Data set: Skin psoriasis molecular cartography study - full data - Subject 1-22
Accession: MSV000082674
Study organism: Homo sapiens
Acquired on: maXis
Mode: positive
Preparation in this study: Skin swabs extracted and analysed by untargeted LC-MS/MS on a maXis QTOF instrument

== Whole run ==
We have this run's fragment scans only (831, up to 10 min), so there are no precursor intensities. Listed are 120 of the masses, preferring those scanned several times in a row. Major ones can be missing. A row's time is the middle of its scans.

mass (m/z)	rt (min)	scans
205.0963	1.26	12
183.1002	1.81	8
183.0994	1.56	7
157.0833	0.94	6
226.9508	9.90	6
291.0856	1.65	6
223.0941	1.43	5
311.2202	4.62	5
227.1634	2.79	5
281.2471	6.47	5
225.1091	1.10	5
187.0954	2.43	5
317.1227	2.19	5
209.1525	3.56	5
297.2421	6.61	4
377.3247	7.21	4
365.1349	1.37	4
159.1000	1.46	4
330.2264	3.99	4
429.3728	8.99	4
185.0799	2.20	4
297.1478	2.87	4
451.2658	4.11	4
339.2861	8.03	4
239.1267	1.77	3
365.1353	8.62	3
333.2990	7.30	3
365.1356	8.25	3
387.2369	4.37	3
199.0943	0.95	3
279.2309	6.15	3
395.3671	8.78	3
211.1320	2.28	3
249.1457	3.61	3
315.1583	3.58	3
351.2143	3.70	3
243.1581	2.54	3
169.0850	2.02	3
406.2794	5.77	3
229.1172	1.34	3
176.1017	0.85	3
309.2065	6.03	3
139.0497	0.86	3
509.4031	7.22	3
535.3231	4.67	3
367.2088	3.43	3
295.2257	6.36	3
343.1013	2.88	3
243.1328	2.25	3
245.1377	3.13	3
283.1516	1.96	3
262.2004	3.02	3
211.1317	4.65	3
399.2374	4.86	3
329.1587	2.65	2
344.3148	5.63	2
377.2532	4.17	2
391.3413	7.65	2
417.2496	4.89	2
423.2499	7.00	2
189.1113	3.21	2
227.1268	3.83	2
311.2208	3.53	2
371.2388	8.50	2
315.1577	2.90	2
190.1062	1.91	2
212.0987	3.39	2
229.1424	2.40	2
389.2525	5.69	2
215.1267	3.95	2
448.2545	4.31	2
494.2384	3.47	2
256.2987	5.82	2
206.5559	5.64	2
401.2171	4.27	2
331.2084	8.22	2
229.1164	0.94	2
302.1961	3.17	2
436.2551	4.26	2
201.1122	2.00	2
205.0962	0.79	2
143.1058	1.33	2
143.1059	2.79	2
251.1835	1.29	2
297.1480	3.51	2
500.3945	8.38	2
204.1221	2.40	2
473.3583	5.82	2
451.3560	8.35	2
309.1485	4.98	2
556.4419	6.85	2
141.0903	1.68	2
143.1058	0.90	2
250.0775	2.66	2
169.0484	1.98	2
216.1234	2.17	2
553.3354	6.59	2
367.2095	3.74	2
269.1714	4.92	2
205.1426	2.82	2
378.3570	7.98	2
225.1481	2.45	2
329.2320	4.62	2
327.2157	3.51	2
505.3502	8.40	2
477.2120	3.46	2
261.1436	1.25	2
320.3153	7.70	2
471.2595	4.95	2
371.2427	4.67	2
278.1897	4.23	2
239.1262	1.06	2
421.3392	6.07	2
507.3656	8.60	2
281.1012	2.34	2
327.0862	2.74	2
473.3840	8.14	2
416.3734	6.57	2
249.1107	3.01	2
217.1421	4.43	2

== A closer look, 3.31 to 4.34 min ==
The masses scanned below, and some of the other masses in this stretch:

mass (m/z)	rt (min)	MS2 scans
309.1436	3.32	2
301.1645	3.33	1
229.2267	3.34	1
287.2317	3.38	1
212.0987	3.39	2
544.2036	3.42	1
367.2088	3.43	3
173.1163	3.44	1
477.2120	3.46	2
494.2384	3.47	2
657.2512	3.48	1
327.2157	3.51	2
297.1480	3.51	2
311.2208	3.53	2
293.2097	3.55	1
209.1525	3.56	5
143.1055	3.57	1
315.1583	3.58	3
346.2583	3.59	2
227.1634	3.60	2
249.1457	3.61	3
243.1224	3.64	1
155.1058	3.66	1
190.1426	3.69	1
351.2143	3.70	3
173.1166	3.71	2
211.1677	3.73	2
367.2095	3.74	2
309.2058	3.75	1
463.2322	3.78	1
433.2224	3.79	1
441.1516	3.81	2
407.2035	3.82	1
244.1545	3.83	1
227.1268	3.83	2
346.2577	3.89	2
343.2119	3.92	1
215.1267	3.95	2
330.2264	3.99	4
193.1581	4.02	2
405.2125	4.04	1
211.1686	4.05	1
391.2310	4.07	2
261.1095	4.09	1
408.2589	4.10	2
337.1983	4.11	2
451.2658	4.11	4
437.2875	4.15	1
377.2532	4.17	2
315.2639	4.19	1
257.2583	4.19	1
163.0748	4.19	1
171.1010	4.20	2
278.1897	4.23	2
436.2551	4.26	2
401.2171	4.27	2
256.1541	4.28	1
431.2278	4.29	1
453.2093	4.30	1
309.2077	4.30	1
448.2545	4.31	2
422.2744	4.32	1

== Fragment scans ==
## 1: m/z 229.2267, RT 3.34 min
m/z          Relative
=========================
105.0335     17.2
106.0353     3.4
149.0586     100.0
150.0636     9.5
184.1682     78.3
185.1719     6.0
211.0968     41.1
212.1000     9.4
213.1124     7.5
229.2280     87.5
Composition C13H29N2O+; not identified further.

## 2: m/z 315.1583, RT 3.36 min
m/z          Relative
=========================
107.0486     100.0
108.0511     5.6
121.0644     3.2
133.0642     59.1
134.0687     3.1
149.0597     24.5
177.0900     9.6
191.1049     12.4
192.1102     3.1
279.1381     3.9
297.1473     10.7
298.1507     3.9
Level 3: C19H22O4 | [M+H]+ | Platyphyllonol or isomer | O=C(CCc1ccc(O)cc1)CC(O)CCc1ccc(O)cc1. Compound class: Phenylpropanoids and polyketides > Diarylheptanoids.
Peak formulas, by exact mass:
- 107.0486: C7H7O+
- 121.0644: C8H9O+ loss of C11H14O3
- 133.0642: C9H9O+ loss of C10H14O3

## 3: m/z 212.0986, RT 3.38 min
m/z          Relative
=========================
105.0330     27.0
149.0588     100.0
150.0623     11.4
Likely 2-(2-Hydroxyethoxy)ethyl benzoate, O=C(OCCOCCO)c1ccccc1 (C11H14O4, [M+H]+). Estimated probability 0.74. Class: Benzene and substituted derivatives. The selected precursor is its M+1 isotope peak.

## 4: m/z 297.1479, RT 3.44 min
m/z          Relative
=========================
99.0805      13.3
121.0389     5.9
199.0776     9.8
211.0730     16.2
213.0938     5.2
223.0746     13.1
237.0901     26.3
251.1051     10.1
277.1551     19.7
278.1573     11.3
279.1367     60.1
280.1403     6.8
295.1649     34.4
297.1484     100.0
Composition C19H21O3+; not identified further. Possibly formed in the source. Estimated probability 1.00.
Peak formulas, by exact mass:
- 99.0805: C6H11O+ loss of C13H10O2
- 211.0730: C14H11O2+ loss of C5H10O
- 223.0746: C15H11O2+ loss of C4H10O
- 237.0901: C16H13O2+ loss of C3H8O
- 251.1051: C17H15O2+ loss of C2H6O
- 279.1367: C19H19O2+ loss of H2O
- 297.1484: C19H21O3+ precursor

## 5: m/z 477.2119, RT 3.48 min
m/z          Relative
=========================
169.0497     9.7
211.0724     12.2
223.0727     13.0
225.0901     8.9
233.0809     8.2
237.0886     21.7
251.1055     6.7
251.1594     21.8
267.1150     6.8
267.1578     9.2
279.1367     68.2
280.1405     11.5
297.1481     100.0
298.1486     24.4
C25H33O9+; most likely C25H32O9 as [M+H]+. No structure assigned. Estimated probability 0.96.
Peak formulas, by exact mass:
- 169.0497: C8H9O4+
- 223.0727: C15H11O2+
- 225.0901: C15H13O2+
- 233.0809: C13H13O4+
- 237.0886: C16H13O2+
- 251.1055: C17H15O2+
- 267.1578: C15H23O4+
- 279.1367: C19H19O2+ loss of C6H14O7
- 297.1481: C19H21O3+ loss of C6H12O6

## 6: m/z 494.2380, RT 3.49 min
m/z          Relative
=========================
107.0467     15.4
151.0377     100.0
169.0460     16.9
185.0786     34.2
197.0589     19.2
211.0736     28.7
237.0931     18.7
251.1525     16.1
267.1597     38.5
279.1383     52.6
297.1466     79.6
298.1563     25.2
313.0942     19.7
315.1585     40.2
Appears at about the same time as scan 5, and together they fit one molecule, C25H32O9, as [M+H]+ there and [M+NH4]+ here. So this ion is probably C25H36NO9+.
Peak formulas, by exact mass:
- 151.0377: C8H7O3+
- 185.0786: C9H13O4+
- 197.0589: C13H9O2+
- 211.0736: C14H11O2+
- 297.1466: C19H21O3+ loss of C6H15NO6
- 298.1563: C22H20N+
- 315.1585: C19H23O4+ loss of C6H13NO5

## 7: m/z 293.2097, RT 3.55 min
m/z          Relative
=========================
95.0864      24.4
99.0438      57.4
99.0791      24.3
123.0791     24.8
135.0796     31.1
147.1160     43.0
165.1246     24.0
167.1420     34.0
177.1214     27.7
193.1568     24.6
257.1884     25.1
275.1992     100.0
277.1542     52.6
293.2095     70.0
Composition C18H29O3+; not identified further. Estimated probability 0.91.
Peak formulas, by exact mass:
- 99.0438: C5H7O2+ loss of C13H22O
- 99.0791: C6H11O+ loss of C12H18O2
- 123.0791: C8H11O+ loss of C10H18O2
- 135.0796: C9H11O+ loss of C9H18O2
- 147.1160: C11H15+ loss of C7H14O3
- 167.1420: C11H19O+ loss of C7H10O2
- 193.1568: C13H21O+ loss of C5H8O2
- 257.1884: C18H25O+ loss of 2 H2O
- 275.1992: C18H27O2+ loss of H2O
- 293.2095: C18H29O3+ precursor

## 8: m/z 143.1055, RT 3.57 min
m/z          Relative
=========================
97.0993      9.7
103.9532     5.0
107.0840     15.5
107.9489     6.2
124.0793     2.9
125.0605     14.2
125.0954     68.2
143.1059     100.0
C8H15O2+; most likely C8H14O2 as [M+H]+. No structure assigned. A better scan would help confirm this. Estimated probability 0.73.
Peak formulas, by exact mass:
- 107.0840: C8H11+ loss of 2 H2O
- 125.0954: C8H13O+ loss of H2O
- 143.1059: C8H15O2+ precursor
Structure candidates for C8H14O2 [M+H]+, most likely first:
- gamma-Octanolactone, CCCCC1CCC(=O)O1, p=15%
- CCCC1CCCC(=O)O1, p=6%
- none of these, p=79%

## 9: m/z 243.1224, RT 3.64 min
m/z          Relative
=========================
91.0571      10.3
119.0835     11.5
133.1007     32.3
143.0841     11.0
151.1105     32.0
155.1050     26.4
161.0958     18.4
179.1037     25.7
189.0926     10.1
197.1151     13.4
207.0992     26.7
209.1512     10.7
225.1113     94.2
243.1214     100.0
Composition C12H19O5+; not identified further. Estimated probability 0.98.
Peak formulas, by exact mass:
- 133.1007: C10H13+ loss of C2H6O5
- 143.0841: C11H11+
- 151.1105: C10H15O+ loss of C2H4O4
- 155.1050: C9H15O2+ loss of C3H4O3
- 161.0958: C11H13O+
- 197.1151: C11H17O3+ loss of CH2O2
- 207.0992: C12H15O3+ loss of 2 H2O
- 225.1113: C12H17O4+ loss of H2O
- 243.1214: C12H19O5+ precursor

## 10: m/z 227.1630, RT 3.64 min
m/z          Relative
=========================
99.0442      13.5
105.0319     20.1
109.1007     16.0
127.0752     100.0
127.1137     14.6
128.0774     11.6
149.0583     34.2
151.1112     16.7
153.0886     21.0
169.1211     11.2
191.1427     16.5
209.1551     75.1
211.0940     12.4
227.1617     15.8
C13H23O3+; most likely C13H22O3 as [M+H]+. No structure assigned. Estimated probability 0.82.
Peak formulas, by exact mass:
- 99.0442: C5H7O2+ loss of C8H16O
- 105.0319: C7H5O+
- 109.1007: C8H13+ loss of C5H10O3
- 127.0752: C7H11O2+ loss of C6H12O
- 151.1112: C10H15O+ loss of C3H8O2
- 169.1211: C10H17O2+ loss of C3H6O
- 191.1427: C13H19O+ loss of 2 H2O
- 227.1617: C13H23O3+ precursor

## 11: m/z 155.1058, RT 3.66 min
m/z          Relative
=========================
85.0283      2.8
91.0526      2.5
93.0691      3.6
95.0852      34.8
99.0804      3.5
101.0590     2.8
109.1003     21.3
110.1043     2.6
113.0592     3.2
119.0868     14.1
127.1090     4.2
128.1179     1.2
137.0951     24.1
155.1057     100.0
Composition C9H15O2+; not identified further. Estimated probability 1.00.
Peak formulas, by exact mass:
- 85.0283: C4H5O2+ loss of C5H10
- 91.0526: C7H7+
- 93.0691: C7H9+ loss of C2H6O2
- 95.0852: C7H11+ loss of C2H4O2
- 99.0804: C6H11O+ loss of C3H4O
- 101.0590: C5H9O2+ loss of C4H6
- 109.1003: C8H13+ loss of CH2O2
- 113.0592: C6H9O2+ loss of C3H6
- 137.0951: C9H13O+ loss of H2O
- 155.1057: C9H15O2+ precursor

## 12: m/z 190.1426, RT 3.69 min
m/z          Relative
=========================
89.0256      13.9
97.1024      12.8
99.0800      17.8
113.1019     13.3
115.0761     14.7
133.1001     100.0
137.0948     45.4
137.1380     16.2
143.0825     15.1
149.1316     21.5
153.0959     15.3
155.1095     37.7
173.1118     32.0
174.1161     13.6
Ion formula probably C9H20NO3+. Much of the strong signal is not assigned to this ion.

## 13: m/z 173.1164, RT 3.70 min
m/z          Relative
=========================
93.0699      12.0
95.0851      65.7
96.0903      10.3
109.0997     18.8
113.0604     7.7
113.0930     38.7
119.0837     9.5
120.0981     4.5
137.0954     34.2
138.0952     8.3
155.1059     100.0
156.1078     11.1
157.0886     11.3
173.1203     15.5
C9H17O3+; most likely C9H16O3 as [M+H]+. No structure assigned. Estimated probability 0.91.
Peak formulas, by exact mass:
- 93.0699: C7H9+
- 95.0851: C7H11+ loss of C2H6O3
- 109.0997: C8H13+ loss of CH2O2 + H2O
- 113.0604: C6H9O2+ loss of C3H8O
- 119.0837: C9H11+ loss of 3 H2O
- 137.0954: C9H13O+ loss of 2 H2O
- 155.1059: C9H15O2+ loss of H2O

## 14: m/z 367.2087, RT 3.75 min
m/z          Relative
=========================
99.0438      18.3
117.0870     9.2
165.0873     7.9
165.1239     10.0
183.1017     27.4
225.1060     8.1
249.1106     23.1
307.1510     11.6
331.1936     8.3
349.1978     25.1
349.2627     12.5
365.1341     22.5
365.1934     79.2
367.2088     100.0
Ion formula probably C20H31O6+. A better scan would help confirm this.

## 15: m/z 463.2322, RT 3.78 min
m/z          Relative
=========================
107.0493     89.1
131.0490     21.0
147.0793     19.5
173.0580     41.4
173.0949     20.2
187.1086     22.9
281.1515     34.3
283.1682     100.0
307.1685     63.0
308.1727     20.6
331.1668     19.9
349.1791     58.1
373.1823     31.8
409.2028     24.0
C25H35O8+; most likely C25H34O8 as [M+H]+. No structure assigned. Estimated probability 0.95.
Peak formulas, by exact mass:
- 107.0493: C7H7O+
- 131.0490: C9H7O+
- 147.0793: C10H11O+
- 173.0580: C11H9O2+
- 173.0949: C12H13O+
- 281.1515: C19H21O2+ loss of C6H14O6
- 283.1682: C19H23O2+ loss of C6H12O6
- 331.1668: C23H23O2+
- 349.1791: C23H25O3+
- 373.1823: C18H29O8+ loss of C7H6
Structure candidates for C25H34O8 [M+H]+, most likely first:
- OCC1OC(OC(CCCCc2ccc(O)cc2)CCc2ccc(O)cc2)C(O)C(O)C1O, p=10%
- none of these, p=90%

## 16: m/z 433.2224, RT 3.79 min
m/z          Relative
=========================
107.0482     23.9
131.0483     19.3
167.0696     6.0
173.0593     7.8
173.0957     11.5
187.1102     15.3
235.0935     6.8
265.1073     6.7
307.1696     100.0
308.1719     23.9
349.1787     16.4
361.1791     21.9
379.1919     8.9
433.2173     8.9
C24H33O7+; most likely C24H32O7 as [M+H]+. No structure assigned. Estimated probability 0.96.
Peak formulas, by exact mass:
- 107.0482: C7H7O+
- 131.0483: C9H7O+
- 167.0696: C9H11O3+
- 173.0593: C11H9O2+
- 173.0957: C12H13O+
- 187.1102: C13H15O+
- 235.0935: C13H15O4+ loss of C11H18O3
- 265.1073: C14H17O5+ loss of C10H16O2
- 307.1696: C21H23O2+
- 349.1787: C23H25O3+
- 361.1791: C24H25O3+
- 433.2173: C24H33O7+ precursor

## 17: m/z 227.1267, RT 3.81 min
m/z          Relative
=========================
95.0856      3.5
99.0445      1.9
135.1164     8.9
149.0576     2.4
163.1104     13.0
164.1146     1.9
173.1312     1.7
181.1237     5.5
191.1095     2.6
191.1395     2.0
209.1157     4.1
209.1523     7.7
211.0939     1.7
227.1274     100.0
C12H19O4+; most likely C12H18O4 as [M+H]+. No structure assigned. Estimated probability 0.87.
Peak formulas, by exact mass:
- 95.0856: C7H11+ loss of C5H8O4
- 99.0445: C5H7O2+ loss of C7H12O2
- 135.1164: C10H15+ loss of C2H4O4
- 149.0576: C9H9O2+
- 163.1104: C11H15O+ loss of CH2O2 + H2O
- 209.1157: C12H17O3+ loss of H2O
- 211.0939: C11H15O4+ loss of CH4
- 227.1274: C12H19O4+ precursor

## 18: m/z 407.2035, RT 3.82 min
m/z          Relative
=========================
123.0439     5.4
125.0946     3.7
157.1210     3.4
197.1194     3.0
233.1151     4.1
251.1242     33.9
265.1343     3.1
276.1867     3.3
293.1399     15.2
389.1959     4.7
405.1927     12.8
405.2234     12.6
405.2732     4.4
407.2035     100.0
Ion formula probably C20H32NaO7+. This spectrum alone may not be enough to confirm it. Estimated probability 0.63.
Peak formulas, by exact mass:
- 123.0439: C7H7O2+
- 125.0946: C8H13O+
- 157.1210: C9H17O2+
- 251.1242: C12H20NaO4+ loss of C8H12O3
- 407.2035: C20H32NaO7+ precursor

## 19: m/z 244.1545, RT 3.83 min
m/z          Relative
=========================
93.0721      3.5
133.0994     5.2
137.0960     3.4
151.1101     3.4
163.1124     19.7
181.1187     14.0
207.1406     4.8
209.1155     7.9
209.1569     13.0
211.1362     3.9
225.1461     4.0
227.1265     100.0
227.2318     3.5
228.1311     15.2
Elutes with scan 17, and the two masses fit one molecule, C12H18O4, as [M+H]+ there and [M+NH4]+ here. That would make the ion C12H22NO4+.
Peak formulas, by exact mass:
- 133.0994: C10H13+
- 209.1155: C12H17O3+ loss of H2O + NH3
- 227.1265: C12H19O4+ loss of NH3

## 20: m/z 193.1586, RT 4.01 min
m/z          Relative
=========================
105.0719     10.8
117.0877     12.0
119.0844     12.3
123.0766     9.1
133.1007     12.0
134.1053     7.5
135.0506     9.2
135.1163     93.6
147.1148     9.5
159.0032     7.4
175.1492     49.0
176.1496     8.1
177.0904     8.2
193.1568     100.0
C13H21O+; most likely C13H20O as [M+H]+. No structure assigned. Estimated probability 0.90.
Peak formulas, by exact mass:
- 119.0844: C9H11+ loss of C4H10O
- 133.1007: C10H13+ loss of C3H8O
- 135.1163: C10H15+ loss of C3H6O
- 147.1148: C11H15+ loss of C2H6O
- 193.1568: C13H21O+ precursor
Structure candidates for C13H20O [M+H]+, most likely first:
- beta-ionone, CC(=O)C=CC1=C(C)CCCC1(C)C, p=20%
- Ionone, CC(=O)C=CC1C(C)=CCCC1(C)C, p=13%
- pseudoionone, CC(=O)C=CC=C(C)CCC=C(C)C, p=5%
- none of these, p=62%

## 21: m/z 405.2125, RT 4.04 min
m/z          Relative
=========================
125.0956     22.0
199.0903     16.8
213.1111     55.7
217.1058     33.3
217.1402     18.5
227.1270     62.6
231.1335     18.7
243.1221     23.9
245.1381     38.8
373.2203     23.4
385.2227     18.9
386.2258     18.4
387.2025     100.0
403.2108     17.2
Composition C19H33O9+; not identified further. A better scan would help confirm this.

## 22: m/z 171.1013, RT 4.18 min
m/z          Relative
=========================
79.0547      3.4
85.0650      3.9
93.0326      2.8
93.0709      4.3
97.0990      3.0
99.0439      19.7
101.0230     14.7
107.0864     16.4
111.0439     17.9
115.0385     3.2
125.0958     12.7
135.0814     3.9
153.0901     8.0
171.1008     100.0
Composition C9H15O3+; not identified further. Possibly formed in the source. Estimated probability 1.00.
Peak formulas, by exact mass:
- 79.0547: C6H7+ loss of C3H8O3
- 85.0650: C5H9O+ loss of C4H6O2
- 93.0326: C6H5O+
- 99.0439: C5H7O2+ loss of C4H8O
- 101.0230: C4H5O3+ loss of C5H10
- 111.0439: C6H7O2+ loss of C3H8O
- 115.0385: C5H7O3+ loss of C4H8
- 125.0958: C8H13O+ loss of CH2O2
- 153.0901: C9H13O2+ loss of H2O
- 171.1008: C9H15O3+ precursor

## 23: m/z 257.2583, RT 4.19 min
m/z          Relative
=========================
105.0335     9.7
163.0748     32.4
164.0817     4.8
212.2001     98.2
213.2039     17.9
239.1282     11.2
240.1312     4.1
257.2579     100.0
Likely N-[3-(dimethylamino)propyl]decanamide, CCCCCCCCCC(=O)NCCCN(C)C (C15H32N2O, [M+H]+). Estimated probability 0.74. Class: Fatty Acyls. A better scan would help confirm this.
Peak formulas, by exact mass:
- 212.2001: C13H26NO+ loss of C2H7N
- 257.2579: C15H33N2O+ precursor
Structure candidates for C15H32N2O [M+H]+, most likely first:
- N-[3-(dimethylamino)propyl]decanamide, CCCCCCCCCC(=O)NCCCN(C)C, p=74%
- none of these, p=26%

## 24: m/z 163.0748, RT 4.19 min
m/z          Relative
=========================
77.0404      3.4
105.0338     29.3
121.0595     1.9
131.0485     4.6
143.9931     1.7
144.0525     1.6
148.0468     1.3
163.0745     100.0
C10H11O2+; most likely C10H10O2 as [M+H]+. No structure assigned. Estimated probability 0.94.
Peak formulas, by exact mass:
- 105.0338: C7H5O+ loss of C3H6O
- 131.0485: C9H7O+ loss of CH4O
- 163.0745: C10H11O2+ precursor
Structure candidates for C10H10O2 [M+H]+, most likely first:
- [6-(2-methoxyethenyl)cyclohexa-2,4-dien-1-ylidene]methanone, COC=CC1C=CC=CC1=C=O, p=20%
- 3-methyl-2,4-benzodioxepine, CC1OC=c2ccccc2=CO1, p=19%
- Benzoylacetone, CC(=O)CC(=O)c1ccccc1, p=18%
- Allyl benzoate, C=CCOC(=O)c1ccccc1, p=7%
- none of these, p=36%

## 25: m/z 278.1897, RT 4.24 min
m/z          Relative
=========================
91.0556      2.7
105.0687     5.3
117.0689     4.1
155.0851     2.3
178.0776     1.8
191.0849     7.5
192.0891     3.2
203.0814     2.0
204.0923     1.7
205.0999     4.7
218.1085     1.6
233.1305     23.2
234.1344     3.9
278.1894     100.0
Composition C20H24N+; not identified further. Estimated probability 1.00. Class: Dibenzocycloheptenes.
Peak formulas, by exact mass:
- 105.0687: C8H9+ loss of C12H15N
- 117.0689: C9H9+ loss of C11H15N
- 155.0851: C12H11+ loss of C8H13N
- 191.0849: C15H11+ loss of C5H13N
- 205.0999: C16H13+ loss of C4H11N
- 233.1305: C18H17+ loss of C2H7N
- 278.1894: C20H24N+ precursor

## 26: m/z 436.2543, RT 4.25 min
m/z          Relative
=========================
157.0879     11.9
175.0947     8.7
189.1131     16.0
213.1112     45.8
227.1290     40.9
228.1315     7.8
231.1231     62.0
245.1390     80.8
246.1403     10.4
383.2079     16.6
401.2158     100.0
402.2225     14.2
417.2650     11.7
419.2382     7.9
Composition C20H38NO9+; not identified further. Estimated probability 0.99. Class: Glycerolipids.
Peak formulas, by exact mass:
- 157.0879: C11H11N+•
- 175.0947: C8H15O4+
- 189.1131: C12H15NO+•
- 213.1112: C11H17O4+
- 227.1290: C15H17NO+•
- 231.1231: C11H19O5+
- 401.2158: C20H33O8+ loss of H2O + NH3
- 402.2225: C20H34O8+•

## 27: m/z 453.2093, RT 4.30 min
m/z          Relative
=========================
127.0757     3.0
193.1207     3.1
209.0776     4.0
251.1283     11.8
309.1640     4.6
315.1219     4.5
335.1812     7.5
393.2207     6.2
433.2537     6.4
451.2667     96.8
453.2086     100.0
Ion formula probably C21H34NaO9+. This ion alone may not settle the call.

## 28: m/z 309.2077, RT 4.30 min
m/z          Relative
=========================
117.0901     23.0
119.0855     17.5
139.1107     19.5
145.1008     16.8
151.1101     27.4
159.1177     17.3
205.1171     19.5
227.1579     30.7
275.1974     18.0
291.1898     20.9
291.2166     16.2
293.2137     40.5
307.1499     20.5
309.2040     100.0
Ion formula probably C18H29O4+. A better scan would help confirm this.

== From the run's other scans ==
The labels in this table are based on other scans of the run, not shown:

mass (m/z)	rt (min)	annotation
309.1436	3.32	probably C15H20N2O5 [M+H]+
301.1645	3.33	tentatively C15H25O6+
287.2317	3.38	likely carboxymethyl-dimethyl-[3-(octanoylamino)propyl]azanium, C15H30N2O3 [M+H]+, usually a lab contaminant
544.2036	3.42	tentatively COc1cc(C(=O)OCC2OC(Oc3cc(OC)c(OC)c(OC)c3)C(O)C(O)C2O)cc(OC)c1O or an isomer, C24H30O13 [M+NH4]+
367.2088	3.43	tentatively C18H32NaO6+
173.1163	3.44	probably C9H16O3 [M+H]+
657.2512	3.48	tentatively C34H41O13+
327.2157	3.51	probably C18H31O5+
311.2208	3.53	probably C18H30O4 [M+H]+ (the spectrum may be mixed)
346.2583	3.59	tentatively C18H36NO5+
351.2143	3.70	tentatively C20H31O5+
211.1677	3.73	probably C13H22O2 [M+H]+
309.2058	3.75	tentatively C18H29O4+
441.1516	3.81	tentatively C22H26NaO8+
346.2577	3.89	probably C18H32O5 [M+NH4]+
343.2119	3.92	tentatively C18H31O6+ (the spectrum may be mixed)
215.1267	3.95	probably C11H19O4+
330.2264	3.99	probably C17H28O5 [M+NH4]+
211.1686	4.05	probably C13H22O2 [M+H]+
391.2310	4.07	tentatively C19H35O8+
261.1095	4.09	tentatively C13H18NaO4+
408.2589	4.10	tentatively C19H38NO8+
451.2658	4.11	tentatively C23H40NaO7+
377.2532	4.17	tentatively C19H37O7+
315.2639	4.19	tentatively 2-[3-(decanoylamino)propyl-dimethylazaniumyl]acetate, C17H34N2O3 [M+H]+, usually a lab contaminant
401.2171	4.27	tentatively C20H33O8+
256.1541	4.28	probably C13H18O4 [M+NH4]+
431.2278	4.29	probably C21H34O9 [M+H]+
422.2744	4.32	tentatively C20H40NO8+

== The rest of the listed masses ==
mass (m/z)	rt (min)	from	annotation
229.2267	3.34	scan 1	probably C13H29N2O+
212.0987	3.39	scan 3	perhaps an isotope peak of C11H15O4+
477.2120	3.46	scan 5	probably C25H32O9 [M+H]+
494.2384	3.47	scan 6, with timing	probably [M+NH4]+ of the molecule that gives 477.2120 (C25H32O9)
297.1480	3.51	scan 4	C19H21O3+
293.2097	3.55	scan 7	C18H29O3+
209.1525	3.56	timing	probably [M+H-H2O]+ of the molecule that gives 227.1634 (C13H22O3)
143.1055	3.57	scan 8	probably C8H14O2 [M+H]+
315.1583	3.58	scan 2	tentatively Platyphyllonol or an isomer, C19H22O4 [M+H]+
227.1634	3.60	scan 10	probably C13H22O3 [M+H]+
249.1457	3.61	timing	probably [M+Na]+ of the molecule that gives 227.1634 (C13H22O3)
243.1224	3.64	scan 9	C12H19O5+
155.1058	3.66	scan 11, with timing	probably [M+H-H2O]+ of the molecule that gives 173.1166 (C9H16O3)
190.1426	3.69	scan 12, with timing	probably [M+NH4]+ of the molecule that gives 173.1166 (C9H16O3)
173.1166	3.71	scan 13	probably C9H16O3 [M+H]+
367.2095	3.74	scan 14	tentatively C20H31O6+
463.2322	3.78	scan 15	probably C25H34O8 [M+H]+
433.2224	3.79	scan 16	probably C24H32O7 [M+H]+
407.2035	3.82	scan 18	tentatively C20H32NaO7+
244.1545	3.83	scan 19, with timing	probably [M+NH4]+ of the molecule that gives 227.1268 (C12H18O4)
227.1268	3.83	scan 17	probably C12H18O4 [M+H]+
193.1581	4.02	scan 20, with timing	probably [M+H-H2O]+ of the molecule that gives 211.1686 (C13H22O2)
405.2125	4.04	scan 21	probably C19H33O9+
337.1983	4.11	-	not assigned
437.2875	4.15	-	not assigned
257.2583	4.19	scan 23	likely N-[3-(dimethylamino)propyl]decanamide, C15H32N2O [M+H]+, usually a lab contaminant
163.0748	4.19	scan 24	probably C10H10O2 [M+H]+
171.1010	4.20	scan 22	C9H15O3+
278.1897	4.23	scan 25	C20H24N+
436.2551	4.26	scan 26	C20H38NO9+
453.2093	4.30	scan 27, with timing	probably [M+Na]+ of the molecule that gives 431.2278 (C21H34O9)
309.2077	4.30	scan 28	tentatively C18H29O4+
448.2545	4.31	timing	probably [M+NH4]+ of the molecule that gives 431.2278 (C21H34O9)

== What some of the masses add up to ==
- At 3.46 min, 2 masses probably come from one molecule, C25H32O9: 477.2120 [M+H]+ and 494.2384 [M+NH4]+.
- At 3.60 min, 3 masses probably come from one molecule, C13H22O3: 227.1634 [M+H]+, 249.1457 [M+Na]+ and 209.1525 [M+H-H2O]+.
- At 3.71 min, 3 masses probably come from one molecule, C9H16O3: 173.1166 [M+H]+, 190.1426 [M+NH4]+ and 155.1058 [M+H-H2O]+.
- At 3.83 min, 2 masses probably come from one molecule, C12H18O4: 227.1268 [M+H]+ and 244.1545 [M+NH4]+.
- At 4.05 min, 2 masses probably come from one molecule, C13H22O2: 211.1686 [M+H]+ and 193.1581 [M+H-H2O]+.
- At 4.29 min, 3 masses probably come from one molecule, C21H34O9: 431.2278 [M+H]+, 453.2093 [M+Na]+ and 448.2545 [M+NH4]+.